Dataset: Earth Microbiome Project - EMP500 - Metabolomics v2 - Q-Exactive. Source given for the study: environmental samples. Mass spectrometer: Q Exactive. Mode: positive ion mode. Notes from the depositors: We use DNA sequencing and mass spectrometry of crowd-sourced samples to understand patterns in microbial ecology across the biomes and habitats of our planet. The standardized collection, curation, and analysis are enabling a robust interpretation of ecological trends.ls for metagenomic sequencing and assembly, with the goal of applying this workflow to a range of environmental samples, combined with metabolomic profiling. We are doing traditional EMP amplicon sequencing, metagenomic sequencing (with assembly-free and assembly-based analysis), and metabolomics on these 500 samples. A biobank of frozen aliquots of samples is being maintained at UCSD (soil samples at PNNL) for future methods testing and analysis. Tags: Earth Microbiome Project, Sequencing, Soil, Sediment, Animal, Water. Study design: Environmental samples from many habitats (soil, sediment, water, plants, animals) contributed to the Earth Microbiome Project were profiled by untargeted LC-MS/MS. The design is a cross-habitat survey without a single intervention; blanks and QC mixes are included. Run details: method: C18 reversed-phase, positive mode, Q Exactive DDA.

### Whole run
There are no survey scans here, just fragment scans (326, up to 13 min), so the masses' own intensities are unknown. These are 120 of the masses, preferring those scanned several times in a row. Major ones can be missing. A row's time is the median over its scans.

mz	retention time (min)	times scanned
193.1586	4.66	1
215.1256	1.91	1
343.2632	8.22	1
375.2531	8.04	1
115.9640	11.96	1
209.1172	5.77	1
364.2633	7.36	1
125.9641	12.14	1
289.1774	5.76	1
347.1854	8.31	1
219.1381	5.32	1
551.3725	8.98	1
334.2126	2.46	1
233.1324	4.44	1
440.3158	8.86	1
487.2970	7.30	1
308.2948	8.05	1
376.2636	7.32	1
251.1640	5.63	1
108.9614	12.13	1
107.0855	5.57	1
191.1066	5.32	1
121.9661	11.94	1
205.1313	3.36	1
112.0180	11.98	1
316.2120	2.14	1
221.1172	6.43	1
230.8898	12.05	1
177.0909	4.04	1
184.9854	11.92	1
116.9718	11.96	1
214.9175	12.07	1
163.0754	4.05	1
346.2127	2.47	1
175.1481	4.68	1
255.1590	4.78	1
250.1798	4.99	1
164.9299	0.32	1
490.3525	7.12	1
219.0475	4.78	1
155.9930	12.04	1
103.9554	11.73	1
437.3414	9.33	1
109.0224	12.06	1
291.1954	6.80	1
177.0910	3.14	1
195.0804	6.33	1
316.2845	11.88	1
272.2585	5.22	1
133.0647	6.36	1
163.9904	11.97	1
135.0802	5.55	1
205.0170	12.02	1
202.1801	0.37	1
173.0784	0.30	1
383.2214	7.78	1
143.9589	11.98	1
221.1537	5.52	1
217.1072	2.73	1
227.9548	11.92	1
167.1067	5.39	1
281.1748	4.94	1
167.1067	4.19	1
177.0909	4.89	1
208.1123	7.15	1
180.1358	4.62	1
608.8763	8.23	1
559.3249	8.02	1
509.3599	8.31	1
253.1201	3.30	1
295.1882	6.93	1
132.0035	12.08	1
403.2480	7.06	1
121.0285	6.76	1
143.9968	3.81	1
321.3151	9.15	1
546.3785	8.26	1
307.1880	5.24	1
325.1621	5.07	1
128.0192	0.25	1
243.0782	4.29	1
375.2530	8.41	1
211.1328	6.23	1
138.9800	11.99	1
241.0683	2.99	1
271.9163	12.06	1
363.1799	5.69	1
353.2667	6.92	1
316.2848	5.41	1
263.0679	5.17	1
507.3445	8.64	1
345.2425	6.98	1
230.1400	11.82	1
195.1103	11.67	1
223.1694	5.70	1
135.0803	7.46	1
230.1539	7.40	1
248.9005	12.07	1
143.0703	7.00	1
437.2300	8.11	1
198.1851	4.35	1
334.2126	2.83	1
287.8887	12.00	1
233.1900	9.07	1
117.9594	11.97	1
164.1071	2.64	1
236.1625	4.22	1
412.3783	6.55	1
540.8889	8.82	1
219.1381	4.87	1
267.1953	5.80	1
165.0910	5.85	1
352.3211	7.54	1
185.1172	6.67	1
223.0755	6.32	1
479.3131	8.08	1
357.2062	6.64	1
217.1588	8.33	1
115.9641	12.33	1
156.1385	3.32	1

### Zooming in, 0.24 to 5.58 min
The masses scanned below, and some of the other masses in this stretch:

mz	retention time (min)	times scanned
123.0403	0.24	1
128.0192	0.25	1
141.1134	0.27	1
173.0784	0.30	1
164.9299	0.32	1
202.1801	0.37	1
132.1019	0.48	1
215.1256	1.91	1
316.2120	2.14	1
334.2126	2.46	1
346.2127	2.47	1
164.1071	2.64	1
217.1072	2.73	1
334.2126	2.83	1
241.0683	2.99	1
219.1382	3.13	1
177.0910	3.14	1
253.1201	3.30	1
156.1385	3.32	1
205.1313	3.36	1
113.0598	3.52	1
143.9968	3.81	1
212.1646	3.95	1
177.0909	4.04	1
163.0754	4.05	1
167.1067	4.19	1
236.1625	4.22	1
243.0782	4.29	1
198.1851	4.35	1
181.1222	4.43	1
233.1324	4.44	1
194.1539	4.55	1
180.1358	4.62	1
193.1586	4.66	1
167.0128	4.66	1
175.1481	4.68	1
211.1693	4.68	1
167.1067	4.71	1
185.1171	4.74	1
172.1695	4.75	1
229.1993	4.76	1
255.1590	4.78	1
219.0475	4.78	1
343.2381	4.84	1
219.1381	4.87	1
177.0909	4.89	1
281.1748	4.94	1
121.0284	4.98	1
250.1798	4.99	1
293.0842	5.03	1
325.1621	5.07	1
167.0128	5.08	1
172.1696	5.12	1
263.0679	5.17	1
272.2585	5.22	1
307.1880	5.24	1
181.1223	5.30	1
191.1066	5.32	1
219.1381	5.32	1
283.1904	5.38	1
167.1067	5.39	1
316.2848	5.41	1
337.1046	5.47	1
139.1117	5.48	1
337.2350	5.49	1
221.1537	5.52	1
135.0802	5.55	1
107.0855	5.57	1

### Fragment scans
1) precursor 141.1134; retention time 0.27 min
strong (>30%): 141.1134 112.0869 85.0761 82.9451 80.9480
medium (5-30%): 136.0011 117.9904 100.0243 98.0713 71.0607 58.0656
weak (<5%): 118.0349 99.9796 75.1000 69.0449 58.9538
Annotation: C6H13N4+; most likely C6H12N4 as [M+H]+. No structure assigned. Class: Diazinanes.
Peak assignments: 58.0656: C3H8N+; 71.0607: C3H7N2+; 85.0761: C4H9N2+; 98.0713: C4H8N3+; 112.0869: C5H10N3+; 141.1134: precursor

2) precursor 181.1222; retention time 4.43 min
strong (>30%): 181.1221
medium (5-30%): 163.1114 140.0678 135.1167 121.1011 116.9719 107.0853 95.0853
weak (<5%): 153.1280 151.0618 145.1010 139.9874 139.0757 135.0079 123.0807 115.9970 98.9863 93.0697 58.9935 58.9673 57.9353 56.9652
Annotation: Likely Dihydroactinidiolide, CC1(C)CCCC2(C)OC(=O)C=C12 (C11H16O2, [M+H]+).
Candidates for C11H16O2 [M+H]+, with the chance of each: Dihydroactinidiolide, CC1(C)CCCC2(C)OC(=O)C=C12 (0.73); not listed (0.27)
Peak assignments: 93.0697: C7H9+; 95.0853: C7H11+; 107.0853: C8H11+; 121.1011: C9H13+; 123.0807: C8H11O+; 135.1167: C10H15+; 139.0757: C8H11O2+; 145.1010: C11H13+; 153.1280: C10H17O+; 163.1114: C11H15O+; 181.1221: precursor

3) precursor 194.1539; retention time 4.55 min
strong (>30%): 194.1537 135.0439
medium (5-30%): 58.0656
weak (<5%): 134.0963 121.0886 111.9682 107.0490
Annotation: Composition C12H20NO+; not identified further.

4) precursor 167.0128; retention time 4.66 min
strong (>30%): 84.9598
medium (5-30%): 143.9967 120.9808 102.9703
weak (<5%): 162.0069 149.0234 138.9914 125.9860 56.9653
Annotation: Reads as inorganic or metal-containing ion.

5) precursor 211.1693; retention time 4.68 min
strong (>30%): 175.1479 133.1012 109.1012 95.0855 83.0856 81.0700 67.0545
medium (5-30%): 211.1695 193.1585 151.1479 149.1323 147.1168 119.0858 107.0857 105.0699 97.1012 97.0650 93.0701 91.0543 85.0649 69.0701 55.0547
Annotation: Likely the lipid FA 13:1;O (C13H24O3, [M+H-H2O]+).
Peak assignments: 55.0547: C4H7+; 67.0545: C5H7+; 69.0701: C5H9+; 81.0700: C6H9+; 83.0856: C6H11+; 85.0649: C5H9O+; 91.0543: C7H7+; 93.0701: C7H9+; 95.0855: C7H11+; 97.0650: C6H9O+; 97.1012: C7H13+; 105.0699: C8H9+; 107.0857: C8H11+; 109.1012: C8H13+; 133.1012: C10H13+; 147.1168: C11H15+; 149.1323: C11H17+; 151.1479: C11H19+; 175.1479: C13H19+; 193.1585: C13H21O+; 211.1695: precursor

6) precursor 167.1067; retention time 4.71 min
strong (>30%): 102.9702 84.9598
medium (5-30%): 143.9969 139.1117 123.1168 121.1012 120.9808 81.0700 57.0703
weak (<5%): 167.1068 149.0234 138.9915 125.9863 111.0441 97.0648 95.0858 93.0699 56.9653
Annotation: Composition C10H15O2+; not identified further. Much of the strong signal is not assigned to this ion.

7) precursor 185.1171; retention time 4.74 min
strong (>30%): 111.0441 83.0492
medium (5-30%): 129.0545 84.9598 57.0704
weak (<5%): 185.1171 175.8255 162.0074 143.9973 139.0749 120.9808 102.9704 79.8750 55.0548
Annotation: C10H17O3+; most likely C10H16O3 as [M+H]+. No structure assigned.
Peak assignments: 57.0704: C4H9+; 83.0492: C5H7O+; 111.0441: C6H7O2+; 129.0545: C6H9O3+; 185.1171: precursor

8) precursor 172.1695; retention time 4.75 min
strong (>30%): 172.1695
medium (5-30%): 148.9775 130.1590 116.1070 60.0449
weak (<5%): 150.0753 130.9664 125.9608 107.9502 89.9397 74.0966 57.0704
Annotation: Tentatively N,N-Dibutylacetamide, CCCCN(CCCC)C(C)=O (C10H21NO, [M+H]+). Class: Carboxylic acids and derivatives.
Candidates for C10H21NO [M+H]+, with the chance of each: N,N-Dibutylacetamide, CCCCN(CCCC)C(C)=O (0.67); not listed (0.33)
Peak assignments: 57.0704: C4H9+; 60.0449: C2H6NO+; 74.0966: C4H12N+; 116.1070: C6H14NO+; 130.1590: C8H20N+; 172.1695: precursor

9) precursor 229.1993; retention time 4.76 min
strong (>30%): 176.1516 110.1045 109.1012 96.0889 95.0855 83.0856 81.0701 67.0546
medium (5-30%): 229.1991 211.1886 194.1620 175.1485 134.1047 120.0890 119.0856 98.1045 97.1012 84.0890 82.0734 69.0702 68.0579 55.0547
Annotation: Composition C13H26NO2+; not identified further. The selected precursor is its M+1 isotope peak.

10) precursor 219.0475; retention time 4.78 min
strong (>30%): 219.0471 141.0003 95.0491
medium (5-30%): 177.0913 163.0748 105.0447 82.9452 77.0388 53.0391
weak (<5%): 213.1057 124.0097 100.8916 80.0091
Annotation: Likely Diphenylsulfone, O=S(=O)(c1ccccc1)c1ccccc1 (C12H10O2S, [M+H]+).
Candidates for C12H10O2S [M+H]+, with the chance of each: Diphenylsulfone, O=S(=O)(c1ccccc1)c1ccccc1 (0.89); not listed (0.11)
Peak assignments: 53.0391: C4H5+; 77.0388: C6H5+ phenyl; 95.0491: C6H7O+; 141.0003: C6H5O2S+ (piece *S(=O)(=O)c1ccccc1); 219.0471: precursor

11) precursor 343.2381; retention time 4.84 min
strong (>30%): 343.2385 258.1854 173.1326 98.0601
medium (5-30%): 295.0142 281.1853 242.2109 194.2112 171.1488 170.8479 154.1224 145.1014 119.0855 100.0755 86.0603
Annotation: Candidate ion formulas, none certain: C21H31N2O2+, score 0.89. Top candidate: [M+H]+ of C21H30N2O2. If C21H31N2O2+: assigned ions: 258.1854 C17H24NO+, 173.1326 C13H17+, 171.1488 C9H19N2O+, 154.1224 C9H16NO+, 145.1014 C11H13+, 119.0855 C9H11+, 100.0755 C5H10NO+, 98.0601 C5H8NO+, 86.0603 C4H8NO+. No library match.

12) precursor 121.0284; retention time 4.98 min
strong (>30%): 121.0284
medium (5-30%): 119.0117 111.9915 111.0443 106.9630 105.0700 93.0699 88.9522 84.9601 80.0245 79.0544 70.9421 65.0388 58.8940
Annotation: Tentatively Salicylic acid, O=C(O)c1ccccc1O or a related isomer (C7H6O3, [M+H-H2O]+).

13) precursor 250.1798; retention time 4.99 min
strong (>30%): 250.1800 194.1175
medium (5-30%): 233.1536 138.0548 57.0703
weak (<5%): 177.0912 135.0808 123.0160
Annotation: Tentatively 3,5-ditert-butyl-4-hydroxybenzamide, CC(C)(C)c1cc(C(N)=O)cc(C(C)(C)C)c1O (C15H23NO2, [M+H]+).
Candidates for C15H23NO2 [M+H]+, with the chance of each: 3,5-ditert-butyl-4-hydroxybenzamide, CC(C)(C)c1cc(C(N)=O)cc(C(C)(C)C)c1O (0.61); 2,3-ditert-butyl-4-hydroxybenzamide, CC(C)(C)c1c(O)ccc(C(N)=O)c1C(C)(C)C (0.04); not listed (0.35)
Peak assignments: 57.0703: C4H9+; 135.0808: C9H11O+; 138.0548: C7H8NO2+; 177.0912: C11H13O2+; 194.1175: C11H16NO2+; 233.1536: C15H21O2+; 250.1800: precursor

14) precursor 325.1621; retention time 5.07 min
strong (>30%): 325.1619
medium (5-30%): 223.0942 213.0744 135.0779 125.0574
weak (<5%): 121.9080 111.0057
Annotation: C15H26NaO6+; most likely C15H26O6 as [M+Na]+. No structure assigned.
Peak assignments: 111.0057: C3H4NaO3+; 125.0574: C5H10NaO2+; 135.0779: C7H12NaO+; 223.0942: C10H16NaO4+; 325.1619: precursor

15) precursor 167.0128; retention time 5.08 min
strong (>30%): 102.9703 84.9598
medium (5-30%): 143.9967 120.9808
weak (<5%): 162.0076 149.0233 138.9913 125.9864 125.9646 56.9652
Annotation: Reads as inorganic or metal-containing ion.

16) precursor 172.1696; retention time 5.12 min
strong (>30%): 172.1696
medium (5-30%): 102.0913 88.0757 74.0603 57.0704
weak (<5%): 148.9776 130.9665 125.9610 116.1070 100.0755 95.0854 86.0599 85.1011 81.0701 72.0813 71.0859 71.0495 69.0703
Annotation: Likely Decanamide, CCCCCCCCCC(N)=O (C10H21NO, [M+H]+). Class: Fatty Acyls.
Candidates for C10H21NO [M+H]+, with the chance of each: Decanamide, CCCCCCCCCC(N)=O (0.74); not listed (0.26)
Peak assignments: 57.0704: C4H9+ (piece *CCCC); 69.0703: C5H9+; 71.0859: C5H11+ (piece *CCCCC); 74.0603: C3H8NO+; 88.0757: C4H10NO+ (piece *CCCC(N)=O); 102.0913: C5H12NO+ (piece *CCCCC(N)=O); 116.1070: C6H14NO+ (piece *CCCCCC(N)=O); 172.1696: precursor

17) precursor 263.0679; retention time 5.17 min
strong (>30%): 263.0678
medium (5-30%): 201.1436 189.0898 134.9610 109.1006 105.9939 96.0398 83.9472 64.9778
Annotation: Best ion formula, uncertain: C15H12NaO3+. Another ion of the same compound would help confirm this.

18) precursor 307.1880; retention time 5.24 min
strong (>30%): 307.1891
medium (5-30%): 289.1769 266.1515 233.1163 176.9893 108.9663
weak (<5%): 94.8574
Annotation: Best ion formula, uncertain: C16H28NaO4+. A better scan would help confirm this.

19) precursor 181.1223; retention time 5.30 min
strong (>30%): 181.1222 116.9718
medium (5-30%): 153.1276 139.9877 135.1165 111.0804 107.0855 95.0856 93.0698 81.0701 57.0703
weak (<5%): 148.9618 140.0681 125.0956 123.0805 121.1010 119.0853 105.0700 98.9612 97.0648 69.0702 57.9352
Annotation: Composition C11H17O2+; not identified further.
Peak assignments: 57.0703: C4H9+; 69.0702: C5H9+; 81.0701: C6H9+; 93.0698: C7H9+; 95.0856: C7H11+; 97.0648: C6H9O+; 105.0700: C8H9+; 107.0855: C8H11+; 111.0804: C7H11O+; 119.0853: C9H11+; 121.1010: C9H13+; 123.0805: C8H11O+; 125.0956: C8H13O+; 135.1165: C10H15+; 153.1276: C10H17O+; 181.1222: precursor

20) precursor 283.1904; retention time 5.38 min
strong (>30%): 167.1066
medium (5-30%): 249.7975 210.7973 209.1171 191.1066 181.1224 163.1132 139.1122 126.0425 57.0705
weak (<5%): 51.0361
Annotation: C16H27O4+; most likely C16H26O4 as [M+H]+. No structure assigned.
Peak assignments: 57.0705: C4H9+; 139.1122: C9H15O+; 167.1066: C10H15O2+; 181.1224: C11H17O2+; 209.1171: C12H17O3+

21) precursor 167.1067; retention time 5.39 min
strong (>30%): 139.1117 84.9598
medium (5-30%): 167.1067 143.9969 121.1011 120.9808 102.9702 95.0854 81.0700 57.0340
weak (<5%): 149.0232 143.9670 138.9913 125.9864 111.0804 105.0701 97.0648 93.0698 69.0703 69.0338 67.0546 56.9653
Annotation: Composition C10H15O2+; not identified further. Much of the strong signal is not assigned to this ion.

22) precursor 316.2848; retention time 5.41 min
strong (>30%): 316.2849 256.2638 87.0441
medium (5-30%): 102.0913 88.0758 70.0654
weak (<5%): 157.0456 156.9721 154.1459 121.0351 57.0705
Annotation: Tentatively 2-[dodecyl(2-hydroxyethyl)amino]ethyl acetate, CCCCCCCCCCCCN(CCO)CCOC(C)=O or a related isomer (C18H37NO3, [M+H]+).
Candidates for C18H37NO3 [M+H]+, with the chance of each: 2-[dodecyl(2-hydroxyethyl)amino]ethyl acetate, CCCCCCCCCCCCN(CCO)CCOC(C)=O (0.35); not listed (0.65)
Peak assignments: 70.0654: C4H8N+; 87.0441: C4H7O2+; 88.0758: C4H10NO+; 102.0913: C5H12NO+; 256.2638: C16H34NO+; 316.2849: precursor

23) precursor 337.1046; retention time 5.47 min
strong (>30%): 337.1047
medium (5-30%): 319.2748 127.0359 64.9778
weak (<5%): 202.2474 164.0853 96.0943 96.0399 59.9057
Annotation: Best ion formula, uncertain: C18H18NaO5+. A better scan would help confirm this.

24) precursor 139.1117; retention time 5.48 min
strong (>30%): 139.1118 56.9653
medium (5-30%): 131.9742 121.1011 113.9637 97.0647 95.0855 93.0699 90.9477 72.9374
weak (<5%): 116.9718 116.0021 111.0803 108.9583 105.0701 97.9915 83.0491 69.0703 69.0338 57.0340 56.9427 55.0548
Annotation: Composition C9H15O+; not identified further.

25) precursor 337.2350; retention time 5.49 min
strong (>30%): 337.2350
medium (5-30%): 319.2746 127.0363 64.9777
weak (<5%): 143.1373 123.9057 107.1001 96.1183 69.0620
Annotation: Best ion formula, uncertain: C18H34NaO4+. A better scan would help confirm this.

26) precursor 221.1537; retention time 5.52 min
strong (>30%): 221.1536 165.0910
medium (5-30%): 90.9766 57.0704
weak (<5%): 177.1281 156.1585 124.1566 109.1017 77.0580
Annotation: C14H21O2+; most likely C14H20O2 as [M+H]+. No structure assigned.
Candidates for C14H20O2 [M+H]+, with the chance of each: 2,6-Di-tert-butyl-1,4-benzoquinone, CC(C)(C)C1=CC(=O)C=C(C(C)(C)C)C1=O (0.33); 2,2,5,7,8-Pentamethyl-6-chromanol, Cc1c(C)c2c(c(C)c1O)CCC(C)(C)O2 (0.21); CC(C)(C)C1=CC(=O)C(C(C)(C)C)=CC1=O (0.11); 3,5-Di-tert-butyl-o-benzoquinone, CC(C)(C)C1=CC(=O)C(=O)C(C(C)(C)C)=C1 (0.06); not listed (0.29)
Peak assignments: 57.0704: C4H9+; 165.0910: C10H13O2+; 221.1536: precursor

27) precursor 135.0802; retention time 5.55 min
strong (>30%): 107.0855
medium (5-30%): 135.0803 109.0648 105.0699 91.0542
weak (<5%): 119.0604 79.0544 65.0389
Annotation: C9H11O+; most likely C9H10O as [M+H]+. No structure assigned.
Candidates for C9H10O [M+H]+, with the chance of each: 3,4-Dimethylbenzaldehyde, Cc1ccc(C=O)cc1C (0.15); 2,4-Dimethylbenzaldehyde, Cc1ccc(C=O)c(C)c1 (0.07); 3,5-Dimethylbenzaldehyde, Cc1cc(C)cc(C=O)c1 (0.04); not listed (0.74)
Peak assignments: 79.0544: C6H7+; 91.0542: C7H7+; 105.0699: C8H9+; 107.0855: C8H11+; 109.0648: C7H9O+; 135.0803: precursor

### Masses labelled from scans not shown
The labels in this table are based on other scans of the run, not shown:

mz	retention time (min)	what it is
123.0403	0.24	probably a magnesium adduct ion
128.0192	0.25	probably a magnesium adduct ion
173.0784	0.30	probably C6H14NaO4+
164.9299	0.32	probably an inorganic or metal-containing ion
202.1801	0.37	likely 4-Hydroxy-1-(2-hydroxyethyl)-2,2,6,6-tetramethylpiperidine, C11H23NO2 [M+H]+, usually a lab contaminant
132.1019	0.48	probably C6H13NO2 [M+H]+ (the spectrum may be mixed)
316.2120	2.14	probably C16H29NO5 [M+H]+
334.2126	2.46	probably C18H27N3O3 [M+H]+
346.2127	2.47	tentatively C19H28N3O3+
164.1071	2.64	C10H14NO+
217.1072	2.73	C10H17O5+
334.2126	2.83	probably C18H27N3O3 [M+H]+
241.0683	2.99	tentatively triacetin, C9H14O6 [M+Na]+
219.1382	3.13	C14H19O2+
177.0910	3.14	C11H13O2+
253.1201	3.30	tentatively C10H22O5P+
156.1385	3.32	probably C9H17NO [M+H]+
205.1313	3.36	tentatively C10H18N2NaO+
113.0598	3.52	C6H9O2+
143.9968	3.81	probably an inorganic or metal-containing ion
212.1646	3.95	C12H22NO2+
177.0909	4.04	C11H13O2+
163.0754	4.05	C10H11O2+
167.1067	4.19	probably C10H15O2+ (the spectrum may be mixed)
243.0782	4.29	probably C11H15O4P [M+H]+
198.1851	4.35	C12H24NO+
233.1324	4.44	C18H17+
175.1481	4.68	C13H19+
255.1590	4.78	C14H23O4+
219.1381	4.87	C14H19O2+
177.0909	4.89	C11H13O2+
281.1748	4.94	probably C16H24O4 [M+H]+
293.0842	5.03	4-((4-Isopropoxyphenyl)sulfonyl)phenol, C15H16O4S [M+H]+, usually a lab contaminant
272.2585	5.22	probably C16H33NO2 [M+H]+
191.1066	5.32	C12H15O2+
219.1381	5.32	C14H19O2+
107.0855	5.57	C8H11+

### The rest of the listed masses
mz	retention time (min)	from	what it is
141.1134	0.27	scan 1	probably C6H12N4 [M+H]+
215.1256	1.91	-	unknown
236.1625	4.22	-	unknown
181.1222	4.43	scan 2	likely Dihydroactinidiolide, C11H16O2 [M+H]+
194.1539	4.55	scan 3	probably C12H20NO+
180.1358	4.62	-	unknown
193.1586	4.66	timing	probably [M+H-2H2O]+ of the molecule that gives 211.1693 (likely FA 13:1;O)
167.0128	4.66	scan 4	probably an inorganic or metal-containing ion
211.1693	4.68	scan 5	likely FA 13:1;O, C13H24O3 [M+H-H2O]+
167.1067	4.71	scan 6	probably C10H15O2+ (the spectrum may be mixed)
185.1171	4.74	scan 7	probably C10H16O3 [M+H]+
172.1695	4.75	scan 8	tentatively N,N-Dibutylacetamide, C10H21NO [M+H]+, usually a lab contaminant
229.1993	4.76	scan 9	perhaps an isotope peak of C13H26NO2+
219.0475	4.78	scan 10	likely Diphenylsulfone, C12H10O2S [M+H]+, usually a lab contaminant
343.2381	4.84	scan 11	unknown
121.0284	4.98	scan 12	tentatively Salicylic acid or an isomer, C7H6O3 [M+H-H2O]+
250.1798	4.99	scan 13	tentatively 3,5-ditert-butyl-4-hydroxybenzamide, C15H23NO2 [M+H]+, usually a lab contaminant
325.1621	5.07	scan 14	probably C15H26O6 [M+Na]+
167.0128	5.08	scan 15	probably an inorganic or metal-containing ion
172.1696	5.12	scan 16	likely Decanamide, C10H21NO [M+H]+
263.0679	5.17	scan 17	tentatively C15H12NaO3+
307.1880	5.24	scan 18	tentatively C16H28NaO4+
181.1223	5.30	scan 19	C11H17O2+
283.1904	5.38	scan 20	probably C16H26O4 [M+H]+
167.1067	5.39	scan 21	probably C10H15O2+ (the spectrum may be mixed)
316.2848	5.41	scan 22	tentatively 2-[dodecyl(2-hydroxyethyl)amino]ethyl acetate or an isomer, C18H37NO3 [M+H]+, usually a lab contaminant
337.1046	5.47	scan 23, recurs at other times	tentatively C18H18NaO5+ (perhaps background, or a peak's tail)
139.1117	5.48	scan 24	probably C9H15O+
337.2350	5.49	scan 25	tentatively C18H34NaO4+
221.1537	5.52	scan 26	probably C14H20O2 [M+H]+
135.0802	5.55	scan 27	probably C9H10O [M+H]+

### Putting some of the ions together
- At 4.68 min, 2 masses probably come from one molecule, likely FA 13:1;O (C13H24O3): 211.1693 [M+H-H2O]+ and 193.1586 [M+H-2H2O]+.